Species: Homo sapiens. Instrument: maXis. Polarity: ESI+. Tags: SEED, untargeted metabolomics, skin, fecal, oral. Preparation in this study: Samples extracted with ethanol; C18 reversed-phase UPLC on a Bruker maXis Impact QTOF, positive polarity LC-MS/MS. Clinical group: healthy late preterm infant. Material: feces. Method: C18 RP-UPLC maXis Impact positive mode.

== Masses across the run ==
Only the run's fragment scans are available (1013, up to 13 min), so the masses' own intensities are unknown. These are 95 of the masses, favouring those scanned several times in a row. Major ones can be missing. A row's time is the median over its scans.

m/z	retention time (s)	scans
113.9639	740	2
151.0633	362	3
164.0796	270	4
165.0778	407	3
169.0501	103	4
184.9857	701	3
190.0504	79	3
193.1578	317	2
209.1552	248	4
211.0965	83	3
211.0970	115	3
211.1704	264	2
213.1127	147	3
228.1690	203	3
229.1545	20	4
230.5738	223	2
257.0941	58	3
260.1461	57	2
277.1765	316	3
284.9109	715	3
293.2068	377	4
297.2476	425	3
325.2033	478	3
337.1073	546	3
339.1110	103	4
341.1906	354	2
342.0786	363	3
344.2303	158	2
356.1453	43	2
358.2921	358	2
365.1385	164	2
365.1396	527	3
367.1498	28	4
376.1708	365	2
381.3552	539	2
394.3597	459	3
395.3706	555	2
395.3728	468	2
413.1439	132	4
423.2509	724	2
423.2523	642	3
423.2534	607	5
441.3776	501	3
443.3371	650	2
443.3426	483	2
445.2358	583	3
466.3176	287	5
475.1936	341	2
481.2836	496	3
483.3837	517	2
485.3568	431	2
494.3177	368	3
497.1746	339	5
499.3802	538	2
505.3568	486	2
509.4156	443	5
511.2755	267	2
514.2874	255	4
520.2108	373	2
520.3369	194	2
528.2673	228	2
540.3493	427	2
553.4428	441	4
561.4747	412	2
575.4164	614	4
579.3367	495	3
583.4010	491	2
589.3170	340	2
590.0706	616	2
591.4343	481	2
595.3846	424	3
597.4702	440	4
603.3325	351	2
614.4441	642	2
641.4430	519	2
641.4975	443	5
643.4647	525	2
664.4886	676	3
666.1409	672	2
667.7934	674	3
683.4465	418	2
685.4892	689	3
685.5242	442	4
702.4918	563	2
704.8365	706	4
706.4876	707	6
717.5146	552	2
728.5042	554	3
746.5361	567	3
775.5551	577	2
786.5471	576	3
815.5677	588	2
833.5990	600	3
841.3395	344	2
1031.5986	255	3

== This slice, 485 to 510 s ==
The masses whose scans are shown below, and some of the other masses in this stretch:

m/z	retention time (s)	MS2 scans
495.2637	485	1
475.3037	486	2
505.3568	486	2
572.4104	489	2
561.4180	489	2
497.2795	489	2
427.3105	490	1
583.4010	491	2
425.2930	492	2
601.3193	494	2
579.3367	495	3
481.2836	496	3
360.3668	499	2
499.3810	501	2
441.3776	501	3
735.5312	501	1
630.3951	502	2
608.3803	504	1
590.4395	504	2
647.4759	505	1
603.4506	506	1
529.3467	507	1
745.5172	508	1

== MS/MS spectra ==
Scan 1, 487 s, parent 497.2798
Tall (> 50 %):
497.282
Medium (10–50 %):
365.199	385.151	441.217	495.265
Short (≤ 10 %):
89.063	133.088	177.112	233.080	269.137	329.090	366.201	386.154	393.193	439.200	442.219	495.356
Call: Tentatively bis(2,4-ditert-butylphenyl) hydrogen phosphate, CC(C)(C)c1ccc(OP(=O)(O)Oc2ccc(C(C)(C)C)cc2C(C)(C)C)c(C(C)(C)C)c1 (C28H43O4P, [M+Na]+). Another ion of the same compound would help confirm this. (p = 0.54).
Annotated peaks:
- 497.282: precursor
- 441.217: C24H35NaO4P+
- 439.200: C24H33NaO4P+
- 385.151: C20H27NaO4P+
- 329.090: C16H19NaO4P+
- 269.137: C21H17+

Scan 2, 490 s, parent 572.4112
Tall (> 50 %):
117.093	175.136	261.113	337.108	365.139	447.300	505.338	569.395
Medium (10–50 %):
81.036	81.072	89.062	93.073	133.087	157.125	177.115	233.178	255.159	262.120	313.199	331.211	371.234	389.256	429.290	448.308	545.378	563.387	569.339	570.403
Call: By mass alone: 157.125 C9H17O2+, 117.093 C6H13O2+, 81.036 C5H5O+.

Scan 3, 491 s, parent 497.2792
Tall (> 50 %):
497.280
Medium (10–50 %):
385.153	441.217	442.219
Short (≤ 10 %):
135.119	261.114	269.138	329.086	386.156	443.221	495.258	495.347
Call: Tentatively bis(2,4-ditert-butylphenyl) hydrogen phosphate, CC(C)(C)c1ccc(OP(=O)(O)Oc2ccc(C(C)(C)C)cc2C(C)(C)C)c(C(C)(C)C)c1 (C28H43O4P, [M+Na]+). Another ion of the same compound would help confirm this. (p = 0.53).
Annotated peaks:
- 497.280: precursor
- 441.217: C24H35NaO4P+
- 385.153: C20H27NaO4P+
- 135.119: C10H15+

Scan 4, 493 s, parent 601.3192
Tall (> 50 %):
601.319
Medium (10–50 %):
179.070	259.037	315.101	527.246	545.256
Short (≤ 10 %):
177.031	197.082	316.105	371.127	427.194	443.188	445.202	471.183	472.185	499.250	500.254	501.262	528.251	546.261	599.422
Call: Likely formula C28H51O10P ([M+Na]+, ion C28H51NaO10P+). A better scan would help confirm this. (p = 0.73).
Annotated peaks:
- 601.319: precursor
- 545.256: C24H43NaO10P+
- 527.246: C24H41NaO9P+
- 471.183: C20H33NaO9P+
- 371.127: C15H25NaO7P+
- 197.082: C10H13O4+

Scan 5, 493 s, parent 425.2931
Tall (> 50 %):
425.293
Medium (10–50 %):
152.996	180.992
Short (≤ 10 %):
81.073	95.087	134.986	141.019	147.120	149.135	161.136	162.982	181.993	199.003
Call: By mass alone: 149.135 C11H17+, 95.087 C7H11+.

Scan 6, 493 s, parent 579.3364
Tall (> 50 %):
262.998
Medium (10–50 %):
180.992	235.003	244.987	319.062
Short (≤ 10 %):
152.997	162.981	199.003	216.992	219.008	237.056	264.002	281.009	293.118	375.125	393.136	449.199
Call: Comes out with scan 4, and together they fit one molecule, C28H51O10P, as [M+Na]+ there and [M+H]+ here. So this ion is probably C28H52O10P+.

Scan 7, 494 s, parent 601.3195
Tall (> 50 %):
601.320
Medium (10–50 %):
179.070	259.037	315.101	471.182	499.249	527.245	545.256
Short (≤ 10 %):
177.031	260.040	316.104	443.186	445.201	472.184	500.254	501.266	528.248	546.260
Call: Likely formula C28H51O10P ([M+Na]+, ion C28H51NaO10P+). A better scan would help confirm this. (p = 0.75).
Annotated peaks:
- 601.320: precursor
- 545.256: C24H43NaO10P+
- 527.245: C24H41NaO9P+
- 471.182: C20H33NaO9P+

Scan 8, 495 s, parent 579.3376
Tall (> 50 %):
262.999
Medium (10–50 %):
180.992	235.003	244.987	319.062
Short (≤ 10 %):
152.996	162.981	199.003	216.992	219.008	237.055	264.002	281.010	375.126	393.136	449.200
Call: Appears at about the same time as scan 4, and together they fit one molecule, C28H51O10P, as [M+Na]+ there and [M+H]+ here. The ion is then C28H52O10P+.

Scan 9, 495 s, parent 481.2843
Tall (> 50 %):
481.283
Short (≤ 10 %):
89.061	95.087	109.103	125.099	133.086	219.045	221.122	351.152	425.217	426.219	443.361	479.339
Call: Tentative composition C32H37N2O2+. A better scan would help confirm this.

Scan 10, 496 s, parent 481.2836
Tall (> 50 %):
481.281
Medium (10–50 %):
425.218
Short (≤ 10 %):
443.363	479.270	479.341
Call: Tentative composition C32H37N2O2+. A better scan would help confirm this.

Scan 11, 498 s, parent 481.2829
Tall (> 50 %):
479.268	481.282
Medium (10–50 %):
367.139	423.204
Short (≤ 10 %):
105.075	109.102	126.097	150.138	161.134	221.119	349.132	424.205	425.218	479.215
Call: Tentative composition C32H37N2O2+. A better scan would help confirm this.

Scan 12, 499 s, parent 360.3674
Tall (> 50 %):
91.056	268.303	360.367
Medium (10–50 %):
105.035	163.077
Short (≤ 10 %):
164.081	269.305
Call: [M]+ of C25H46N; a weak lead is Cetalkonium, CCCCCCCCCCCCCCCC[N+](C)(C)Cc1ccccc1 or something close to it. (p = 0.56). Likely class: Benzene and substituted derivatives.
Annotated peaks:
- 360.367: precursor
- 268.303: C18H38N+
- 91.056: C7H7+

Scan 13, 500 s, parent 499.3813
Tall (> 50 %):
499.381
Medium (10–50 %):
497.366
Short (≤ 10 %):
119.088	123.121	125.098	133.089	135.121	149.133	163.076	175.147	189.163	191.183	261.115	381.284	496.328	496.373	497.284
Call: Tentative composition C32H51O4+. A better scan would help confirm this.

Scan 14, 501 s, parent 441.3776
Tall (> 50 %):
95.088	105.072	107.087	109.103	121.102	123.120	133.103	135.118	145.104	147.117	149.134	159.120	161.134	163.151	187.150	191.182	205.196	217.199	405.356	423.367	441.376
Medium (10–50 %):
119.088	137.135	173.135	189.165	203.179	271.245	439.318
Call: Tentative composition C30H49O2+. A better scan would help confirm this. (p = 0.90).
Annotated peaks:
- 441.376: precursor
- 423.367: C30H47O+
- 405.356: C30H45+
- 271.245: C20H31+
- 217.199: C16H25+
- 205.196: C15H25+
- 203.179: C15H23+
- 191.182: C14H23+
- 189.165: C14H21+
- 187.150: C14H19+
- 173.135: C13H17+
- 163.151: C12H19+
- 161.134: C12H17+
- 149.134: C11H17+
- 147.117: C11H15+
- 137.135: C10H17+
- 135.118: C10H15+
- 133.103: C10H13+
- 121.102: C9H13+
- 119.088: C9H11+
- 109.103: C8H13+
- 107.087: C8H11+
- 95.088: C7H11+

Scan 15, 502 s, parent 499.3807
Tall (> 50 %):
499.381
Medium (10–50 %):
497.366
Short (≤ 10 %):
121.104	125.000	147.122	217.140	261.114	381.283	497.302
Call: Tentative composition C32H51O4+. A better scan would help confirm this.

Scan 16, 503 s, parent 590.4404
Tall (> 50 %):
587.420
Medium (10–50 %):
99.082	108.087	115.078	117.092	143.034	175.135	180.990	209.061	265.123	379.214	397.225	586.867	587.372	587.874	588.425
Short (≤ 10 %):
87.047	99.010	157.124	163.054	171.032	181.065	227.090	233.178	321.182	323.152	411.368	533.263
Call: By mass alone: 115.078 C6H11O2+, 99.010 C4H3O3+.

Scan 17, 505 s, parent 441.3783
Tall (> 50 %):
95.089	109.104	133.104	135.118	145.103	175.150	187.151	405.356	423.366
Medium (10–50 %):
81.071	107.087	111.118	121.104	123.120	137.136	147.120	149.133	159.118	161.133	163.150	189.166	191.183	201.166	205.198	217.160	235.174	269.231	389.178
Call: Tentative composition C30H49O2+. (p = 0.89).
Annotated peaks:
- 423.366: C30H47O+
- 405.356: C30H45+
- 217.160: C15H21O+
- 205.198: C15H25+
- 201.166: C15H21+
- 189.166: C14H21+
- 187.151: C14H19+
- 175.150: C13H19+
- 163.150: C12H19+
- 161.133: C12H17+
- 159.118: C12H15+
- 149.133: C11H17+
- 145.103: C11H13+
- 135.118: C10H15+
- 121.104: C9H13+
- 111.118: C8H15+
- 107.087: C8H11+
- 81.071: C6H9+
Chance of each structure for C30H52O4 [M+H-2H2O]+:
- 12% Protopanaxatriol, CC(C)=CCCC(C)(O)C1CCC2(C)C1C(O)CC1C3(C)CCC(O)C(C)(C)C3C(O)CC12C
- 88% something else

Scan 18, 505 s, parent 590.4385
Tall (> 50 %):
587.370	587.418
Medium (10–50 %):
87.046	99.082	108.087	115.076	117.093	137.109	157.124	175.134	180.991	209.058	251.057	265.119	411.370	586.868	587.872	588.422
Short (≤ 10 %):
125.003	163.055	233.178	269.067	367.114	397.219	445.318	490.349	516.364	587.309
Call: By mass alone: 137.109 C8H13N2+, 87.046 C4H7O2+.

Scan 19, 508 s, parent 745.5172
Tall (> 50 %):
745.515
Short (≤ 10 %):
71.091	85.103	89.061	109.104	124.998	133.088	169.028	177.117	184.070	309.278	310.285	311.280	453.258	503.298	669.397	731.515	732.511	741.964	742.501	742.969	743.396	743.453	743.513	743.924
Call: Tentative composition C38H74NaO12+. Another ion of the same compound would help confirm this.

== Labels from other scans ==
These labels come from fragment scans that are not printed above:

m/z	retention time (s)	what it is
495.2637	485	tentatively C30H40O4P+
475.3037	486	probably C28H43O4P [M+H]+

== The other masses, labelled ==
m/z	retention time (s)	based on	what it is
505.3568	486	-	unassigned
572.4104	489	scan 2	unassigned
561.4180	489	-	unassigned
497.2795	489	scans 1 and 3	tentatively bis(2,4-ditert-butylphenyl) hydrogen phosphate, C28H43O4P [M+Na]+, usually a lab contaminant
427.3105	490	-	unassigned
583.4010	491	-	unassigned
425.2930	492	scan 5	unassigned
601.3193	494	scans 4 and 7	probably C28H51O10P [M+Na]+
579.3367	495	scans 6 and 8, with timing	probably [M+H]+ of the molecule that gives 601.3193 (C28H51O10P)
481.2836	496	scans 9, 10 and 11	tentatively C32H37N2O2+
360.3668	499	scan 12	tentatively Cetalkonium or an isomer, C25H46N [M]+, usually a lab contaminant
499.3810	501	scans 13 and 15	tentatively C32H51O4+
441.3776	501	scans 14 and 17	tentatively C30H49O2+
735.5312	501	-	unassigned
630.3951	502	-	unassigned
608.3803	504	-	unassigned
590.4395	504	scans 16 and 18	unassigned
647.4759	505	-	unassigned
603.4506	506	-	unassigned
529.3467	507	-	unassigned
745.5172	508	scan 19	tentatively C38H74NaO12+

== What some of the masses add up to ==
- At 494 s, 2 masses probably come from one molecule, C28H51O10P: 601.3193 [M+Na]+ and 579.3367 [M+H]+.